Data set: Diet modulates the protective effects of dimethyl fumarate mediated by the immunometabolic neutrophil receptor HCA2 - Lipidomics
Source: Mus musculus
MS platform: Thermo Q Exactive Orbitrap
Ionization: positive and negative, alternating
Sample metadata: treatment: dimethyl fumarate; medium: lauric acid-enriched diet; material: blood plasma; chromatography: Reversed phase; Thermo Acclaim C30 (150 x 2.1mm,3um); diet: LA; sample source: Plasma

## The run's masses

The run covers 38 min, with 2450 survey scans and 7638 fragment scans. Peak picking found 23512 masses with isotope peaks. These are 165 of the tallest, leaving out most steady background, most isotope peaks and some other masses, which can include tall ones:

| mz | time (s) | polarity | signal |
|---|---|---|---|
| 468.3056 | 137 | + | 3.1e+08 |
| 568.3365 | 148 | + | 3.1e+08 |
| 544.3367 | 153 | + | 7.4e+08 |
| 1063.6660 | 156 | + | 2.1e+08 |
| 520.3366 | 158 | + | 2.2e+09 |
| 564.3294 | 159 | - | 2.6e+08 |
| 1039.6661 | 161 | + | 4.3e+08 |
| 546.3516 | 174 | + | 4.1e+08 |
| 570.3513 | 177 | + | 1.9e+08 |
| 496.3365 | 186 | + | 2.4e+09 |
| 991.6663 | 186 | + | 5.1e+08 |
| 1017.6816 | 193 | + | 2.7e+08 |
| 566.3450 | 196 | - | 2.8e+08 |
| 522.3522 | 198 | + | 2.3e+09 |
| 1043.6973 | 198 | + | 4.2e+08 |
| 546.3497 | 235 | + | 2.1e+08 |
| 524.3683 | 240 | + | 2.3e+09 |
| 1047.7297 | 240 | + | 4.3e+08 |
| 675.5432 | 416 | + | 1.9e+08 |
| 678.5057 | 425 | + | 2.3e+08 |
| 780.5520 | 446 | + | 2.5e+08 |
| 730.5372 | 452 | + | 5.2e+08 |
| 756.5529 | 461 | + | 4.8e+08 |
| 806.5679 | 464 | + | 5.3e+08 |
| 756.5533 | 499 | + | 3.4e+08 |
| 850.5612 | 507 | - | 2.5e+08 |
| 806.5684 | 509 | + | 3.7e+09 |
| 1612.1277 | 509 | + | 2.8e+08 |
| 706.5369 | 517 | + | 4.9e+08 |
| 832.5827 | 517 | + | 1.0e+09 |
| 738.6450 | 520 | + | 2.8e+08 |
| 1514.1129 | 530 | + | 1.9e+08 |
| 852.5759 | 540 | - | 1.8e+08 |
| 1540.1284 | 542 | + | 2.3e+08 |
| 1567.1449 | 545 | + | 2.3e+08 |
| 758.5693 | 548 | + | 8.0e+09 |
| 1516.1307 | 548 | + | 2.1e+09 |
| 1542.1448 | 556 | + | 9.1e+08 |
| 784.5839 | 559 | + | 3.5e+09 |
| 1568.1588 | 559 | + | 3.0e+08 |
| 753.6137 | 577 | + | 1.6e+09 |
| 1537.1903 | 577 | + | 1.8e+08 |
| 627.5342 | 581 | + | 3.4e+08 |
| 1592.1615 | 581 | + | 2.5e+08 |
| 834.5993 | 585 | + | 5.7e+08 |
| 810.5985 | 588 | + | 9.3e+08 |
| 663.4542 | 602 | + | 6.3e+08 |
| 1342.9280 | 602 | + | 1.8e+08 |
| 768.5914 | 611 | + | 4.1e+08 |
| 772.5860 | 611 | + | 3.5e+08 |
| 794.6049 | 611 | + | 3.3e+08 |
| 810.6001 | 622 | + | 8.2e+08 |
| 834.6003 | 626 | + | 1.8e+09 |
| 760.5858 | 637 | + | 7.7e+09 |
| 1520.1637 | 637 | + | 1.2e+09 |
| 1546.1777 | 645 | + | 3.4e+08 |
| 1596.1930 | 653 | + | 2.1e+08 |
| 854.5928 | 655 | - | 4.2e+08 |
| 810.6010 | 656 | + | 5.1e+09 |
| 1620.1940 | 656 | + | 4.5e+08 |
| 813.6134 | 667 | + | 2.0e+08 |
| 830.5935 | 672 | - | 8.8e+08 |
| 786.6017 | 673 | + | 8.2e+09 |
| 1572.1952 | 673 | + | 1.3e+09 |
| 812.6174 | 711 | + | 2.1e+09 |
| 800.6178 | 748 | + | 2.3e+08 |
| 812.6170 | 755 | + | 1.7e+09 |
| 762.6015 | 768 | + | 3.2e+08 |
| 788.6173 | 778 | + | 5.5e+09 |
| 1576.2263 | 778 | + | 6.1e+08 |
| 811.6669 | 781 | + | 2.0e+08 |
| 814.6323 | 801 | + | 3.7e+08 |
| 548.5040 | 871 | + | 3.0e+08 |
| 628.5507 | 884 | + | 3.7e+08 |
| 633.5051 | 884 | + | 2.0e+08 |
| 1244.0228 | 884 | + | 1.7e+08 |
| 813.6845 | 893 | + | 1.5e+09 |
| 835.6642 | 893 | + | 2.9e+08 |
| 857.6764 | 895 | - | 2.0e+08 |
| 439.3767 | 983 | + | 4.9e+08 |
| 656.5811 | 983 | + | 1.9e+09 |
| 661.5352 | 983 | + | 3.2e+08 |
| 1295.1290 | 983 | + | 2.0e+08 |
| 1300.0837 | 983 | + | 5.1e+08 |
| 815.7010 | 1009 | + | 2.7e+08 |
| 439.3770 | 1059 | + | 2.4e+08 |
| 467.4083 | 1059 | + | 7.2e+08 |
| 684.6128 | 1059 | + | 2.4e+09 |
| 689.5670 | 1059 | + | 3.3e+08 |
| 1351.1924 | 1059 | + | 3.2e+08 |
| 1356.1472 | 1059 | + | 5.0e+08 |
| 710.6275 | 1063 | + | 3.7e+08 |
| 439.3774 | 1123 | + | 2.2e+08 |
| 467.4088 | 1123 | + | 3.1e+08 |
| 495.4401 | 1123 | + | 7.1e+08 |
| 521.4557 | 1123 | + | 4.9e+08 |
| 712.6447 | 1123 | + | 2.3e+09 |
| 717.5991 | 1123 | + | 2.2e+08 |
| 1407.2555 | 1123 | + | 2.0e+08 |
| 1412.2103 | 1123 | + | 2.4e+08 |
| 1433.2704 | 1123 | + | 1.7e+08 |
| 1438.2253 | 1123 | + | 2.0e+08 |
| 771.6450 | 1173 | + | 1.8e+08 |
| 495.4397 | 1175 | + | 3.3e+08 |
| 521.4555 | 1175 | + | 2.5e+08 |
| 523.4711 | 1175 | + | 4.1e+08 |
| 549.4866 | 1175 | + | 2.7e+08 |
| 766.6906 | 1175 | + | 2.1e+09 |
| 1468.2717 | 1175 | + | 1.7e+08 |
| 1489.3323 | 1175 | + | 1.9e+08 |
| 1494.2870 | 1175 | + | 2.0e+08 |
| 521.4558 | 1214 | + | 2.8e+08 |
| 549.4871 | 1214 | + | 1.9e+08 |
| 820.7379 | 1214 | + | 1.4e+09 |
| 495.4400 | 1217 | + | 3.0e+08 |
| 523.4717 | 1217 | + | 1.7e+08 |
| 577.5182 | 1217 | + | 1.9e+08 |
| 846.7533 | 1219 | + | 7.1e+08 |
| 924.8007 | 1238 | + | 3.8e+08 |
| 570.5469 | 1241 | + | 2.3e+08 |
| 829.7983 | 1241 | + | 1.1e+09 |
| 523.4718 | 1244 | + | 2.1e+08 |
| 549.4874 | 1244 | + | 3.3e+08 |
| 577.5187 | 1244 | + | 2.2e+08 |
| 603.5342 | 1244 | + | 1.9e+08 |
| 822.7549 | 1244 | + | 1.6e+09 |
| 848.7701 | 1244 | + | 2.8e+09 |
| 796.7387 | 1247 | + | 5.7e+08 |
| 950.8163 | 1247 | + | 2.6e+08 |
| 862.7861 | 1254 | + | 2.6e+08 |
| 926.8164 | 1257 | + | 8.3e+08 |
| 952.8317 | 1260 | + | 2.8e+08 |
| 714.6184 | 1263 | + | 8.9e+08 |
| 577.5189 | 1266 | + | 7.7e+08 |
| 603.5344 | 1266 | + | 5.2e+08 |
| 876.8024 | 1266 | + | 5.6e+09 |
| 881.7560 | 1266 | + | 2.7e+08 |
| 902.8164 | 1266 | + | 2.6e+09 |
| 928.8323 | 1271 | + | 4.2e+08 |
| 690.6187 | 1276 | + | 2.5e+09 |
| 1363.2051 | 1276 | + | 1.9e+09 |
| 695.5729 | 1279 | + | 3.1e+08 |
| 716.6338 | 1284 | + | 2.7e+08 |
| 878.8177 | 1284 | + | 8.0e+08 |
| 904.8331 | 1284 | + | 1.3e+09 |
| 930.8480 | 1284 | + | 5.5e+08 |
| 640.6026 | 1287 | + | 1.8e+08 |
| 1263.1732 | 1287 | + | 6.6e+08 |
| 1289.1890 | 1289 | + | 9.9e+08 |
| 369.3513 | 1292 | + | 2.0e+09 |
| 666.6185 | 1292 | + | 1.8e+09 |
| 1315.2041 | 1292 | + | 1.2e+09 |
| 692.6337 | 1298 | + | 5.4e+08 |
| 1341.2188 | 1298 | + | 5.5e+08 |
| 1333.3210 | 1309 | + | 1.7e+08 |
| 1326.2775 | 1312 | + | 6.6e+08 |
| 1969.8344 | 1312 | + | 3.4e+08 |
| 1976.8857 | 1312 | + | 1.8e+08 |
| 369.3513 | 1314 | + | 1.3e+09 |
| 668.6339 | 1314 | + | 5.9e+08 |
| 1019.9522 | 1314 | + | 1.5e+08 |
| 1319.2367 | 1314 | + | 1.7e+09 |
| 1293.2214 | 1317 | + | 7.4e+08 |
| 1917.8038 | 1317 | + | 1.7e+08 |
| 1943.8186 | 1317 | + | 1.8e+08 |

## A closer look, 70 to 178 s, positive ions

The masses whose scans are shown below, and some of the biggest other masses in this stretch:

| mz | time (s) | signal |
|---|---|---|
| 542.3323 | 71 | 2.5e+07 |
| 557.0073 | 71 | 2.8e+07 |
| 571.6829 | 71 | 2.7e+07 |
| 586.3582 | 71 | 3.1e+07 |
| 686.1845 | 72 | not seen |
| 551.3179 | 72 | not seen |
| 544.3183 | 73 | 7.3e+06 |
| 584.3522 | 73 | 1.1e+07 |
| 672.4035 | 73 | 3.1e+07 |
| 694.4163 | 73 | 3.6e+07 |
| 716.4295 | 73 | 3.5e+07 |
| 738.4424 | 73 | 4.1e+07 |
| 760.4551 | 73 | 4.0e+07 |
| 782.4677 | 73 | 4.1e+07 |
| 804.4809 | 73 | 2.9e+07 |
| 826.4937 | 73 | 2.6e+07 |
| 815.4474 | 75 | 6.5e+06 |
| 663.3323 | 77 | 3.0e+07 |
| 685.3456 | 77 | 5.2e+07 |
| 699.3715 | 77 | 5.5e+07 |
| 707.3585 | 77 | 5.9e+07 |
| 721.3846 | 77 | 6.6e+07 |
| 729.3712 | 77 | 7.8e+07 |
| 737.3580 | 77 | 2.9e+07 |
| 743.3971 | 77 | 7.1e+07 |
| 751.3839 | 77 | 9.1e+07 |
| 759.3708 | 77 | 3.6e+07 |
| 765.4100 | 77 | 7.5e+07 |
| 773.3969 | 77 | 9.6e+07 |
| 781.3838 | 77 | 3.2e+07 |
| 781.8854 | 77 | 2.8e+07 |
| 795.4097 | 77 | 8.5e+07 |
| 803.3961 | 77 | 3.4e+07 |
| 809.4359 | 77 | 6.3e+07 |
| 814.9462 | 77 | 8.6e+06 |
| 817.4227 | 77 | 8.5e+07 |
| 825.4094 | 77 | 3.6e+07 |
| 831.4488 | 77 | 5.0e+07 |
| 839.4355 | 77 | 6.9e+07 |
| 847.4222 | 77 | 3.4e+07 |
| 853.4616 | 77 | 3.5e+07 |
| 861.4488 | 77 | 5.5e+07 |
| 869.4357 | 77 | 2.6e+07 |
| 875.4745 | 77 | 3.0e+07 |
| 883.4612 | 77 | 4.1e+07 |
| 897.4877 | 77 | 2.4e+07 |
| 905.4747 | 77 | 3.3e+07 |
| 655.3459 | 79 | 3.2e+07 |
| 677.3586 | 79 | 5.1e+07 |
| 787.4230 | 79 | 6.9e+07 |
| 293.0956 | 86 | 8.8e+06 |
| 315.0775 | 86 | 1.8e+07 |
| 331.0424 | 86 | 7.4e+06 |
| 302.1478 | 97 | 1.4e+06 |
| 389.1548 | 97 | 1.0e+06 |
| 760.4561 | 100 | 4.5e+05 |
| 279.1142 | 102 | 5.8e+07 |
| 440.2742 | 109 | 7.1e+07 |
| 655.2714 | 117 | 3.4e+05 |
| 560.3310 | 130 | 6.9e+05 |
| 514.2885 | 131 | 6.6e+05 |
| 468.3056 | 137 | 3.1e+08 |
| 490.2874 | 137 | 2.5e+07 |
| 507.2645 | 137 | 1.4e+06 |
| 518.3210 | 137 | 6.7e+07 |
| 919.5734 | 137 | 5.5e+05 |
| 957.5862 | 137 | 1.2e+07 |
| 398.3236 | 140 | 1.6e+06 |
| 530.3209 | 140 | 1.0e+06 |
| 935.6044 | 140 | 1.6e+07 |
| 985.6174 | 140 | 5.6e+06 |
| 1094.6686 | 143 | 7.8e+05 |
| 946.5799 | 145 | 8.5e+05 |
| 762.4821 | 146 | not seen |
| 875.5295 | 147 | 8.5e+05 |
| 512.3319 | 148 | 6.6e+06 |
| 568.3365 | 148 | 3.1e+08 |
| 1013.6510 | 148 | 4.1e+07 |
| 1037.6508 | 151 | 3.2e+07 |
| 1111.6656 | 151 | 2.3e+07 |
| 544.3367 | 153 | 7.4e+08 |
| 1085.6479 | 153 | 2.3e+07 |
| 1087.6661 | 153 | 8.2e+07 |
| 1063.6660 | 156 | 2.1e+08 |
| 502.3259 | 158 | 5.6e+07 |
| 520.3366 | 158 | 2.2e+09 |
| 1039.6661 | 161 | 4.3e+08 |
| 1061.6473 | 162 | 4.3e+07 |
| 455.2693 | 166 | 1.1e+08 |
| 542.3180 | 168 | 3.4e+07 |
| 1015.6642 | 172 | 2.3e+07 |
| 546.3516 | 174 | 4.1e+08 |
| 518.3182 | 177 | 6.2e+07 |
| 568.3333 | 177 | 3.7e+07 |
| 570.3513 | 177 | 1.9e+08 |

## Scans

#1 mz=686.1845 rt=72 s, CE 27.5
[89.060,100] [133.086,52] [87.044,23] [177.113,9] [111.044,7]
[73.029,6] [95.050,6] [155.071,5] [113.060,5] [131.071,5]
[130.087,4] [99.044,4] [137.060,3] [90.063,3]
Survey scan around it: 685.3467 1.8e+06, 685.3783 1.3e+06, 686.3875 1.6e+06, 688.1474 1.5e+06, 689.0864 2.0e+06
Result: Candidate ion formulas, none certain: C29H37NO16P+, score 0.38. Low-mass fragments fit 89.060 C4H9O2+, 87.044 C4H7O2+, 73.029 C3H5O2+. Possible markers: 89.060 (polyethylene glycol unit).

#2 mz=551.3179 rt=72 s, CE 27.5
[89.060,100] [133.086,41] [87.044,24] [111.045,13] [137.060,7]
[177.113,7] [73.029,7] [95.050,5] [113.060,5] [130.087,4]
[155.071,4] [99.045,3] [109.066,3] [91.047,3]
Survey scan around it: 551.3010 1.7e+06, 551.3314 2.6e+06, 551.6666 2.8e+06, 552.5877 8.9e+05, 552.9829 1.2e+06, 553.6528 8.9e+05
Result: Low-mass fragments fit 89.060 C4H9O2+, 87.044 C4H7O2+, 73.029 C3H5O2+. Possible markers: 89.060 (polyethylene glycol unit).

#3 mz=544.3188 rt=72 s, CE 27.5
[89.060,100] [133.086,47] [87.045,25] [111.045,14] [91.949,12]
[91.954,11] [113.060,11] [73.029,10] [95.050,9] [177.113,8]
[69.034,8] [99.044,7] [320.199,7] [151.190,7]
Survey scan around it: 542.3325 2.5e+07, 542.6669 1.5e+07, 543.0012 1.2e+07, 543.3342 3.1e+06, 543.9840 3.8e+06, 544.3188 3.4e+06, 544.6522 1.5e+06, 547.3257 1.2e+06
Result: Low-mass fragments fit 89.060 C4H9O2+, 87.045 C4H7O2+, 73.029 C3H5O2+. Possible markers: 89.060 (polyethylene glycol unit). The spectrum may be mixed.

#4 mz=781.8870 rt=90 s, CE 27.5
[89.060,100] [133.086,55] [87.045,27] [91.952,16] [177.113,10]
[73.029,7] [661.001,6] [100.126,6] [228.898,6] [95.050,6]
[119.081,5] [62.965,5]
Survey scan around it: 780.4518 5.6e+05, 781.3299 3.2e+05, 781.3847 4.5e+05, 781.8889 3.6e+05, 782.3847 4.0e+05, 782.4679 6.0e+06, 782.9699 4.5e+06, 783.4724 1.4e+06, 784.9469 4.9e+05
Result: Low-mass fragments fit 119.081 C4H11N2O2+, 89.060 C4H9O2+, 87.045 C4H7O2+, 73.029 C3H5O2+. Possible markers: 89.060 (polyethylene glycol unit). The spectrum may be mixed.

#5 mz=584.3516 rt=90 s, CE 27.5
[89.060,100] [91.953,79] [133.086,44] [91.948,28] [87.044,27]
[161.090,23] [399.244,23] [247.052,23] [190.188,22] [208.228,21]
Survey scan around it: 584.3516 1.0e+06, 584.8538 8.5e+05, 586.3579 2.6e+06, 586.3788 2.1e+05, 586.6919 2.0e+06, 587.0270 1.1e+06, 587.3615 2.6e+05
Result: Low-mass fragments fit 89.060 C4H9O2+, 87.044 C4H7O2+. Possible markers: 89.060 (polyethylene glycol unit).

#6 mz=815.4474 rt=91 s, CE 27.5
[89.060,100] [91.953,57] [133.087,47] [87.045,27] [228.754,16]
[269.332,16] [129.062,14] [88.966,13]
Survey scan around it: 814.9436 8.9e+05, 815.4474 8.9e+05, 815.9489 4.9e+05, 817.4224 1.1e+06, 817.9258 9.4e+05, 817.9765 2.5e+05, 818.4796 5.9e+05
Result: Low-mass fragments fit 89.060 C4H9O2+, 87.045 C4H7O2+. Possible markers: 89.060 (polyethylene glycol unit).

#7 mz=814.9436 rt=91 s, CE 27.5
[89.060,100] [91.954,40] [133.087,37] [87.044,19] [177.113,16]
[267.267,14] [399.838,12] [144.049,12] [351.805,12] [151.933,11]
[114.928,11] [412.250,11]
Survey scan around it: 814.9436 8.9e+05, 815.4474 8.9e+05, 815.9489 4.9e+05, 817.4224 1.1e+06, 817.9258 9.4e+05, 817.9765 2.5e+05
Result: Low-mass fragments fit 89.060 C4H9O2+, 87.044 C4H7O2+. Possible markers: 89.060 (polyethylene glycol unit).

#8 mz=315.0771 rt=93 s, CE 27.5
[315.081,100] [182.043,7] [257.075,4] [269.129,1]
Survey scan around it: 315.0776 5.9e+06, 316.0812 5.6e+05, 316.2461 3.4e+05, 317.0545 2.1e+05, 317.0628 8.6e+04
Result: [M+Na]+ of C10H16N2O8, probably EDTA, O=C(O)CN(CCN(CC(=O)O)CC(=O)O)CC(=O)O. (p = 0.84).
Candidates for C10H16N2O8 [M+Na]+, with the chance of each: EDTA, O=C(O)CN(CCN(CC(=O)O)CC(=O)O)CC(=O)O, p=84% | none of these, p=16%
Assigned peaks: 315.081 precursor | 257.075 C8H14N2NaO6+ (C2H2O2 lost) | 182.043 C6H9NNaO4+

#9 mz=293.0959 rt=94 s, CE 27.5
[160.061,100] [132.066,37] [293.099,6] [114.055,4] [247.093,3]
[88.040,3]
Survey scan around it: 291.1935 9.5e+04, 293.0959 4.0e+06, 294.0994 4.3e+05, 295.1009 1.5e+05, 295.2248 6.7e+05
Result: Appears at about the same time as scan 8, and the two masses fit one molecule, C10H16N2O8, as [M+Na]+ there and [M+H]+ here. Level 2: EDTA | C10H16N2O8 | [M+H]+ | O=C(O)CN(CCN(CC(=O)O)CC(=O)O)CC(=O)O.
Assigned peaks: 293.099 precursor | 247.093 C9H15N2O6+ (CH2O2 lost) | 160.061 C6H10NO4+ from *CCN(CC(=O)O)CC(=O)O | 132.066 C5H10NO3+ | 114.055 C5H8NO2+ | 88.040 C3H6NO2+

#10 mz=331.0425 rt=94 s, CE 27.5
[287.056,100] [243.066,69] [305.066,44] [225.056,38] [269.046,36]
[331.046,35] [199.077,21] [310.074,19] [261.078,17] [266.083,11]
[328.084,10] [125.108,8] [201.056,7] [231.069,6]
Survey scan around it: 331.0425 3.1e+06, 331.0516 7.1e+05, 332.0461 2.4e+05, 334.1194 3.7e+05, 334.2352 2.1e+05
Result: Losses from the precursor: CO2 to 287.056. Low-mass fragments fit 125.108 C7H13N2+.

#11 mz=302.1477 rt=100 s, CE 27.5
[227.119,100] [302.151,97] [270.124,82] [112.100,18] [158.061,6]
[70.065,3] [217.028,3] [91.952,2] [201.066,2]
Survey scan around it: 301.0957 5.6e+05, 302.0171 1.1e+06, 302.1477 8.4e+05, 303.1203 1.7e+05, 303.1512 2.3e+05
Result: Tentative composition C16H20N3O3+. (p = 0.74) The spectrum may be mixed.
Assigned peaks: 302.151 precursor | 270.124 C15H16N3O2+ (CH4O lost) | 227.119 C14H15N2O+ (C2H5NO2 lost) | 158.061 C10H8NO+

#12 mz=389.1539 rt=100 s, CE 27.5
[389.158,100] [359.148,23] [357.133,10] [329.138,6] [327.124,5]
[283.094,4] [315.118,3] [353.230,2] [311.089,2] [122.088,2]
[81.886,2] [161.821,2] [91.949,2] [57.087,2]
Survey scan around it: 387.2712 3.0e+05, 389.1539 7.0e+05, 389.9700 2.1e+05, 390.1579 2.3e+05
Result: Tentative composition C19H26NaO7+. (p = 0.78).
Assigned peaks: 389.158 precursor | 359.148 C18H24NaO6+ (CH2O lost) | 357.133 C18H22NaO6+ (CH4O lost) | 329.138 C17H22NaO5+ (C2H4O2 lost) | 283.094 C15H16NaO4+

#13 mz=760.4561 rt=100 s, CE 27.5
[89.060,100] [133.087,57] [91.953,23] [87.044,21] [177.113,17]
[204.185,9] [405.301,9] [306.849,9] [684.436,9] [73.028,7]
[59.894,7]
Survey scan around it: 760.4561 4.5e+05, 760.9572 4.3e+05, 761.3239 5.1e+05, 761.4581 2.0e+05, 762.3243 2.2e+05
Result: Low-mass fragments fit 89.060 C4H9O2+, 87.044 C4H7O2+, 73.028 C3H5O2+. Possible markers: 89.060 (polyethylene glycol unit).

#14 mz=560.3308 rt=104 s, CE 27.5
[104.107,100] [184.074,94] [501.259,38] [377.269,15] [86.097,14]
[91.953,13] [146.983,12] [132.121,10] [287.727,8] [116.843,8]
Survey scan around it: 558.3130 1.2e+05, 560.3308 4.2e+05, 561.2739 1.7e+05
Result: The ion is C26H52NNaO8P+. This ion alone may not settle the call. (p = 0.98).
Assigned peaks: 501.259 C23H43NaO8P+ (C3H9N lost) | 146.983 C2H5NaO4P+ | 104.107 C5H14NO+ | 86.097 C5H12N+

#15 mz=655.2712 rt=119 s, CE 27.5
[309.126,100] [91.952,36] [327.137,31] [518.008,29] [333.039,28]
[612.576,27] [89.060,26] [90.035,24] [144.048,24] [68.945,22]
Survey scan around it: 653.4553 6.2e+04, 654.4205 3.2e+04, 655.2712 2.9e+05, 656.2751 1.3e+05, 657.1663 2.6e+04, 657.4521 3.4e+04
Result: Low-mass fragments fit 90.035 C6H4N+, 89.060 C4H9O2+. Possible markers: 89.060 (polyethylene glycol unit).

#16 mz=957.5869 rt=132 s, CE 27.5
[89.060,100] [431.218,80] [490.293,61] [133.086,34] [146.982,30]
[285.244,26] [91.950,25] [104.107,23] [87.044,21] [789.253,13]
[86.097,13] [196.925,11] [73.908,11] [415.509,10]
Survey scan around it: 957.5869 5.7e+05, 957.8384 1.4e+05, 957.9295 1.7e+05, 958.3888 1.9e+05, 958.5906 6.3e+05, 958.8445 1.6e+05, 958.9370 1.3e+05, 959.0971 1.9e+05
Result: Low-mass fragments fit 104.107 C5H14NO+, 89.060 C4H9O2+, 87.044 C4H7O2+, 86.097 C5H12N+. Possible markers: 104.107 (choline), 89.060 (polyethylene glycol unit).

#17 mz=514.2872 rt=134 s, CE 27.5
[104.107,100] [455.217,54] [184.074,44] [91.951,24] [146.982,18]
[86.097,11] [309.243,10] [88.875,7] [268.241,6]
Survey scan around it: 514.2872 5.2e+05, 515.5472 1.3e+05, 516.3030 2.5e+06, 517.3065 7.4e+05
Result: [M+Na]+ of LPC 16:2, C24H46NO7P. (p = 0.95).
Assigned peaks: 455.217 C21H37NaO7P+ (C3H9N lost) | 146.982 C2H5NaO4P+ | 104.107 C5H14NO+ | 86.097 C5H12N+

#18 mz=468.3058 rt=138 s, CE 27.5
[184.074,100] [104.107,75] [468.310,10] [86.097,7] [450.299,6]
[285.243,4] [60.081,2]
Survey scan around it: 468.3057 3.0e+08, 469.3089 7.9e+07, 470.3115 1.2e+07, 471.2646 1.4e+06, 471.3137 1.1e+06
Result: Lipid: LPC 14:0 (C22H46NO7P, [M+H]+).
Assigned peaks: 468.310 precursor | 450.299 C22H45NO6P+ (H2O lost) | 184.074 C5H15NO4P+ | 104.107 C5H14NO+ | 86.097 C5H12N+

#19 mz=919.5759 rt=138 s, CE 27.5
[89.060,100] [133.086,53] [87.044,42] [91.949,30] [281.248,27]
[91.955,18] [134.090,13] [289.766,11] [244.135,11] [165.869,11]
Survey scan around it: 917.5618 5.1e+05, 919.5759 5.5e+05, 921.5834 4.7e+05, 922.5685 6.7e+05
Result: Low-mass fragments fit 89.060 C4H9O2+, 87.044 C4H7O2+. Possible markers: 89.060 (polyethylene glycol unit).

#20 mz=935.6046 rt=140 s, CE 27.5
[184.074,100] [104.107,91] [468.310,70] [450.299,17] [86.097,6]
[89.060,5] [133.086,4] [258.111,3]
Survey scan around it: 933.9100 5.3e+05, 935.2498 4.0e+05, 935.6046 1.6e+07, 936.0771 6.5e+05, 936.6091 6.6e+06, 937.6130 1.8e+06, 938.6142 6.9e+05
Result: Elutes with scan 18, and together they fit one molecule, C22H46NO7P, as [M+H]+ there and [2M+H]+ here. The ion is then C44H93N2O14P2+.
Assigned peaks: 184.074 C5H15NO4P+ | 104.107 C5H14NO+ | 89.060 C4H9O2+ | 86.097 C5H12N+

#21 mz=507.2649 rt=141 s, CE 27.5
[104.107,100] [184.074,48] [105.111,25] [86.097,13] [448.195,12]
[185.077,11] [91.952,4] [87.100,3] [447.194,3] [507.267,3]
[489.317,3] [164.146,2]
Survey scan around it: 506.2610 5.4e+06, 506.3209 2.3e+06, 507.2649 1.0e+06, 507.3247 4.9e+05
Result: A weak lead: LPC 14:0, C22H46NO7P, [M+K]+. The selected precursor is its M+1 isotope peak. (p = 0.56)

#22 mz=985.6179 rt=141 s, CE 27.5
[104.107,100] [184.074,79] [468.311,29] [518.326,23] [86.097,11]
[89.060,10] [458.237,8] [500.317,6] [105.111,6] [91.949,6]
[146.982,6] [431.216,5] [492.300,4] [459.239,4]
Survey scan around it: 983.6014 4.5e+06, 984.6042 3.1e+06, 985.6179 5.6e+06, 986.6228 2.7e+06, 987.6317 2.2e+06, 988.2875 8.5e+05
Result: Low-mass fragments fit 104.107 C5H14NO+, 89.060 C4H9O2+, 86.097 C5H12N+. Possible markers: 104.107 (choline).

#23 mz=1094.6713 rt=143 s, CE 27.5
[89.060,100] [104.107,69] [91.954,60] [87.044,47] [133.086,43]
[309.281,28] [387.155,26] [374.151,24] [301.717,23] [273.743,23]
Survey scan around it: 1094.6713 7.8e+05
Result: Low-mass fragments fit 104.107 C5H14NO+, 89.060 C4H9O2+, 87.044 C4H7O2+. Possible markers: 104.107 (choline), 89.060 (polyethylene glycol unit).

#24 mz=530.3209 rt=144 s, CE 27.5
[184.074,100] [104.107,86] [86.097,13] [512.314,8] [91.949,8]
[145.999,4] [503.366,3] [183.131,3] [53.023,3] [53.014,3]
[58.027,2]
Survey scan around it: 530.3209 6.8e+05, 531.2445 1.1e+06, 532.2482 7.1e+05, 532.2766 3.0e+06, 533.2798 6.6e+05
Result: Fragments are those of a lysophosphatidylcholine. Mass fits LPC 19:4, C27H48NO7P, as [M+H]+.
Assigned peaks: 512.314 C27H47NO6P+ (H2O lost) | 184.074 C5H15NO4P+ | 104.107 C5H14NO+ | 86.097 C5H12N+

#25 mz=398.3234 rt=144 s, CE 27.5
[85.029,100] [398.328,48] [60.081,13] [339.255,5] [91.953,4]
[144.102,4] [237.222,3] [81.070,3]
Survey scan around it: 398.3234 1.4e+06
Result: The ion is C23H44NO4+. (p = 1.00). Likely class: Fatty Acyls.
Assigned peaks: 398.328 precursor | 339.255 C20H35O4+ (C3H9N lost) | 85.029 C4H5O2+ | 60.081 C3H10N+

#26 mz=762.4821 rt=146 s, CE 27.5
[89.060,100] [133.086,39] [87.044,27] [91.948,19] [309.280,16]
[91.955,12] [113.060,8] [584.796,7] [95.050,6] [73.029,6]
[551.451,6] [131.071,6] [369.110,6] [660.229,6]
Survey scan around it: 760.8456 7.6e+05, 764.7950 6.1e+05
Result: Low-mass fragments fit 89.060 C4H9O2+, 87.044 C4H7O2+, 73.029 C3H5O2+. Possible markers: 89.060 (polyethylene glycol unit).

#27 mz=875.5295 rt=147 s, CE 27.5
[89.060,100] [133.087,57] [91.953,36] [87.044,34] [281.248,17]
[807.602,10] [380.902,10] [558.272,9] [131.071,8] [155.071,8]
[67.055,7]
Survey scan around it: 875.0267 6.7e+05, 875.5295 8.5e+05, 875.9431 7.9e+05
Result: Low-mass fragments fit 89.060 C4H9O2+, 87.044 C4H7O2+, 67.055 C5H7+. Possible markers: 89.060 (polyethylene glycol unit).

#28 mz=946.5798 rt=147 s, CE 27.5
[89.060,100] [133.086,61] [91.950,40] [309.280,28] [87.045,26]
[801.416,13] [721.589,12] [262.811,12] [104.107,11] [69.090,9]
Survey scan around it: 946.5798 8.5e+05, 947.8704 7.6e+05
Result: Low-mass fragments fit 104.107 C5H14NO+, 89.060 C4H9O2+, 87.045 C4H7O2+. Possible markers: 89.060 (polyethylene glycol unit).

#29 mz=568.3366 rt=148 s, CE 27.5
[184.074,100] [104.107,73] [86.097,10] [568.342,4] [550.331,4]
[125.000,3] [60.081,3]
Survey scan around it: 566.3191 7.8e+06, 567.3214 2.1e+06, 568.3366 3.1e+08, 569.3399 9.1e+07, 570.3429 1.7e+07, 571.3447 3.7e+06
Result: Level 3: LPC 22:6 | C30H50NO7P | [M+H]+.
Assigned peaks: 568.342 precursor | 550.331 C30H49NO6P+ (H2O lost) | 184.074 C5H15NO4P+ | 104.107 C5H14NO+ | 86.097 C5H12N+

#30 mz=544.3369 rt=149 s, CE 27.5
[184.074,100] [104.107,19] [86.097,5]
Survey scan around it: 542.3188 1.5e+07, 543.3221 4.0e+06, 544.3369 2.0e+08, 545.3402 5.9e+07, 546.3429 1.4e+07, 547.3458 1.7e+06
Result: lysophosphatidylcholine; LPC 20:4; C28H50NO7P; [M+H]+.
Assigned peaks: 184.074 C5H15NO4P+ | 104.107 C5H14NO+ | 86.097 C5H12N+

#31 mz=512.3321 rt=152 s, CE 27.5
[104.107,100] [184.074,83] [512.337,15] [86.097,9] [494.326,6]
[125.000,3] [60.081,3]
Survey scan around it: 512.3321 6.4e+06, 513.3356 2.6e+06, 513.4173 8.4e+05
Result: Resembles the [M+H]+ spectrum of LPC 16:1 (m/z 494.3241); the precursor differs by +H2O. That gives C24H51NO8P+. Probably water added: a hydrated form, or a less dehydrated ion of the same compound; the site is not known.
Assigned peaks: 512.337 precursor | 494.326 C24H49NO7P+ (H2O lost) | 184.074 C5H15NO4P+ | 125.000 C2H6O4P+ | 104.107 C5H14NO+ | 86.097 C5H12N+ | 60.081 C3H10N+

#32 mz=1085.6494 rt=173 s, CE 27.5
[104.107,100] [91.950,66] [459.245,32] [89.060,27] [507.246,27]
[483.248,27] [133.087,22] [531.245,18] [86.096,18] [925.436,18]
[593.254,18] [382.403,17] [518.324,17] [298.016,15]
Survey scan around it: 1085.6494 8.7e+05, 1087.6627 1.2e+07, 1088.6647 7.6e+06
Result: A weak lead: LPC 19:3, C27H50NO7P, [2M+Na]+. This ion alone may not settle the call. (p = 0.68).
Assigned peaks: 382.403 C25H52NO+ | 104.107 C5H14NO+ | 86.096 C5H12N+

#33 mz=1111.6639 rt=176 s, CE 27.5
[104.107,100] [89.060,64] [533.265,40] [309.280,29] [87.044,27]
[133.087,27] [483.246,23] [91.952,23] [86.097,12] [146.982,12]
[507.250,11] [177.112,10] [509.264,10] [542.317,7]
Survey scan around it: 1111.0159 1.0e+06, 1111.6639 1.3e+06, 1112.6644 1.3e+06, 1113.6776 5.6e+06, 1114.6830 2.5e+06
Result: Low-mass fragments fit 104.107 C5H14NO+, 89.060 C4H9O2+, 87.044 C4H7O2+, 86.097 C5H12N+. Possible markers: 104.107 (choline), 89.060 (polyethylene glycol unit).

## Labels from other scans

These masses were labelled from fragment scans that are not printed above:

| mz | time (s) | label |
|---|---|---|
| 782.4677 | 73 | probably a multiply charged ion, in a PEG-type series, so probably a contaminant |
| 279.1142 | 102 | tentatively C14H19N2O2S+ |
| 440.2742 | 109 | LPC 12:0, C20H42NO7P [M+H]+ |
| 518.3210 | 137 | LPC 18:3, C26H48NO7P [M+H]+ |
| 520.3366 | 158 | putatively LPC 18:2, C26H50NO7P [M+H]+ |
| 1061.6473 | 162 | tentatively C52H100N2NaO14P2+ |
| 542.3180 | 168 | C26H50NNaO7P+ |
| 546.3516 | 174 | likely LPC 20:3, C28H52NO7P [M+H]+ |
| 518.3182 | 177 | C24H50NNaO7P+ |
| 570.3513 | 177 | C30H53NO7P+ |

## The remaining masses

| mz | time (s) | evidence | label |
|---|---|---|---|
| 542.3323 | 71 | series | probably an ethoxylated polymer, in a series with steps of C2H4O |
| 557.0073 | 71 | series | probably an ethoxylated polymer, in a series with steps of C2H4O |
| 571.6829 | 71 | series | probably an ethoxylated polymer, in a series with steps of C2H4O |
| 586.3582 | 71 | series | probably an ethoxylated polymer, in a series with steps of C2H4O |
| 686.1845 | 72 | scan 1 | not assigned |
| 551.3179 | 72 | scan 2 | not assigned |
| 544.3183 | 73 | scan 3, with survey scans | probably an isotope peak of 543.9839 |
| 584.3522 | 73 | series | probably an ethoxylated polymer, in a series with steps of C2H4O |
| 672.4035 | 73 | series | probably an ethoxylated polymer, in a series with steps of C2H4O |
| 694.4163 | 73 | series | probably an ethoxylated polymer, in a series with steps of C2H4O |
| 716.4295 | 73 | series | probably an ethoxylated polymer, in a series with steps of C2H4O |
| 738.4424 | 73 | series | probably an ethoxylated polymer, in a series with steps of C2H4O |
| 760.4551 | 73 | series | probably an ethoxylated polymer, in a series with steps of C2H4O |
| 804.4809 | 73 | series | probably an ethoxylated polymer, in a series with steps of C2H4O |
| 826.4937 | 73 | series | probably an ethoxylated polymer, in a series with steps of C2H4O |
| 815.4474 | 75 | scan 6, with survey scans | probably an isotope peak of 814.9462 |
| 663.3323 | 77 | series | probably an ethoxylated polymer, in a series with steps of C2H4O |
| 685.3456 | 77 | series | probably an ethoxylated polymer, in a series with steps of C2H4O |
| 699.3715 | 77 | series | probably an ethoxylated polymer, in a series with steps of C2H4O |
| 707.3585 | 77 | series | probably an ethoxylated polymer, in a series with steps of C2H4O |
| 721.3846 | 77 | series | probably an ethoxylated polymer, in a series with steps of C2H4O |
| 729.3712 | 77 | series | probably an ethoxylated polymer, in a series with steps of C2H4O |
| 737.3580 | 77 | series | probably an ethoxylated polymer, in a series with steps of C2H4O |
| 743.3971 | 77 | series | probably an ethoxylated polymer, in a series with steps of C2H4O |
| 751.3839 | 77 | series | probably an ethoxylated polymer, in a series with steps of C2H4O |
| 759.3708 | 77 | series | probably an ethoxylated polymer, in a series with steps of C2H4O |
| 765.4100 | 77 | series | probably an ethoxylated polymer, in a series with steps of C2H4O |
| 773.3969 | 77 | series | probably an ethoxylated polymer, in a series with steps of C2H4O |
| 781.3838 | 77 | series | probably an ethoxylated polymer, in a series with steps of C2H4O |
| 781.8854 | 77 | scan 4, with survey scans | probably an isotope peak of 781.3838 |
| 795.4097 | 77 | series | probably an ethoxylated polymer, in a series with steps of C2H4O |
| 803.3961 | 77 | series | probably an ethoxylated polymer, in a series with steps of C2H4O |
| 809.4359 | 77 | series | probably an ethoxylated polymer, in a series with steps of C2H4O |
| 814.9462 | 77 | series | probably an ethoxylated polymer, in a series with steps of C2H4O |
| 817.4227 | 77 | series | probably an ethoxylated polymer, in a series with steps of C2H4O |
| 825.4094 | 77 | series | probably an ethoxylated polymer, in a series with steps of C2H4O |
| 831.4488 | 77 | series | probably an ethoxylated polymer, in a series with steps of C2H4O |
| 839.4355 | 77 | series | probably an ethoxylated polymer, in a series with steps of C2H4O |
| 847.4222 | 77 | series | probably an ethoxylated polymer, in a series with steps of C2H4O |
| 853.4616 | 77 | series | probably an ethoxylated polymer, in a series with steps of C2H4O |
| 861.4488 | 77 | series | probably an ethoxylated polymer, in a series with steps of C2H4O |
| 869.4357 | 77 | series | probably an ethoxylated polymer, in a series with steps of C2H4O |
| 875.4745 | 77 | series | probably an ethoxylated polymer, in a series with steps of C2H4O |
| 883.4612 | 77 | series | probably an ethoxylated polymer, in a series with steps of C2H4O |
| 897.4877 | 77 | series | probably an ethoxylated polymer, in a series with steps of C2H4O |
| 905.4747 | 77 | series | probably an ethoxylated polymer, in a series with steps of C2H4O |
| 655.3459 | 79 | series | probably an ethoxylated polymer, in a series with steps of C2H4O |
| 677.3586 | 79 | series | probably an ethoxylated polymer, in a series with steps of C2H4O |
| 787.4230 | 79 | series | probably an ethoxylated polymer, in a series with steps of C2H4O |
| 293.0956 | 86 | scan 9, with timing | probably [M+H]+ of the molecule that gives 315.0775 (likely EDTA), usually a lab contaminant |
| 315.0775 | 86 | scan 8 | likely EDTA, C10H16N2O8 [M+Na]+, usually a lab contaminant |
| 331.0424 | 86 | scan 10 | not assigned |
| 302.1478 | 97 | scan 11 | tentatively C16H20N3O3+ (the spectrum may be mixed) |
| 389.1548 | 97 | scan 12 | tentatively C19H26NaO7+ |
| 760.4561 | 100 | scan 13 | not assigned |
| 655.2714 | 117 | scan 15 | not assigned |
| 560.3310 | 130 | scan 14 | probably C26H52NNaO8P+ |
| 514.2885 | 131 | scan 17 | LPC 16:2, C24H46NO7P [M+Na]+ |
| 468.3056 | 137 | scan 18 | LPC 14:0, C22H46NO7P [M+H]+ |
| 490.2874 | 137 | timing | probably [M+Na]+ of the molecule that gives 468.3056 (LPC 14:0) |
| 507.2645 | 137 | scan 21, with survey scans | probably an isotope peak of 506.2612 |
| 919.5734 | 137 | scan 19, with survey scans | probably an isotope peak of 919.2351 |
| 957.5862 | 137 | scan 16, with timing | probably [2M+Na]+ of the molecule that gives 468.3056 (LPC 14:0) |
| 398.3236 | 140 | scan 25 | C23H44NO4+ |
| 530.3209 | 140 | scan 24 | LPC 19:4, C27H48NO7P [M+H]+ |
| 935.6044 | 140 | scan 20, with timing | probably [2M+H]+ of the molecule that gives 468.3056 (LPC 14:0) |
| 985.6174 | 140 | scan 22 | not assigned |
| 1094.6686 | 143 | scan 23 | not assigned |
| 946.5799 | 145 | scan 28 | not assigned |
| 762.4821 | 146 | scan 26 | not assigned |
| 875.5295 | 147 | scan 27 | not assigned |
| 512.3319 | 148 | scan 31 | C24H51NO8P+ |
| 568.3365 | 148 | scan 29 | LPC 22:6, C30H50NO7P [M+H]+ |
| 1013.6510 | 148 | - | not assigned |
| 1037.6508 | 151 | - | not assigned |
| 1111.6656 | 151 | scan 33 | not assigned |
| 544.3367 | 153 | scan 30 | LPC 20:4, C28H50NO7P [M+H]+ |
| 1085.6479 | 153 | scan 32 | tentatively LPC 19:3, C27H50NO7P [2M+Na]+ |
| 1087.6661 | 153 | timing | probably [2M+H]+ of the molecule that gives 544.3367 (LPC 20:4) |
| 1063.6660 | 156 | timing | probably [2M+H]+ of the molecule that gives 1085.6479 (tentatively LPC 19:3) |
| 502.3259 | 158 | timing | probably [M+H-H2O]+ of the molecule that gives 520.3366 (putatively LPC 18:2) |
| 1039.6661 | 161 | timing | probably [2M+H]+ of the molecule that gives 520.3366 (putatively LPC 18:2) |
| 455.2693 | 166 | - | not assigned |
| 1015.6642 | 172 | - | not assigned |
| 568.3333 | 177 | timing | probably [M+Na]+ of the molecule that gives 546.3516 (likely LPC 20:3) |

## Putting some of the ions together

- At 86 s, 2 masses probably come from one molecule, likely EDTA (C10H16N2O8), usually a lab contaminant: 315.0775 [M+Na]+ and 293.0956 [M+H]+.
- At 137 s, 4 masses probably come from one molecule, LPC 14:0 (C22H46NO7P): 468.3056 [M+H]+, 490.2874 [M+Na]+, 935.6044 [2M+H]+ and 957.5862 [2M+Na]+.
- At 153 s, 2 masses probably come from one molecule, LPC 20:4 (C28H50NO7P): 544.3367 [M+H]+ and 1087.6661 [2M+H]+.
- At 153 s, 2 masses probably come from one molecule, tentatively LPC 19:3 (C27H50NO7P): 1085.6479 [2M+Na]+ and 1063.6660 [2M+H]+.
- At 158 s, 3 masses probably come from one molecule, putatively LPC 18:2 (C26H50NO7P): 520.3366 [M+H]+, 502.3259 [M+H-H2O]+ and 1039.6661 [2M+H]+.
- At 174 s, 2 masses probably come from one molecule, likely LPC 20:3 (C28H52NO7P): 546.3516 [M+H]+ and 568.3333 [M+Na]+.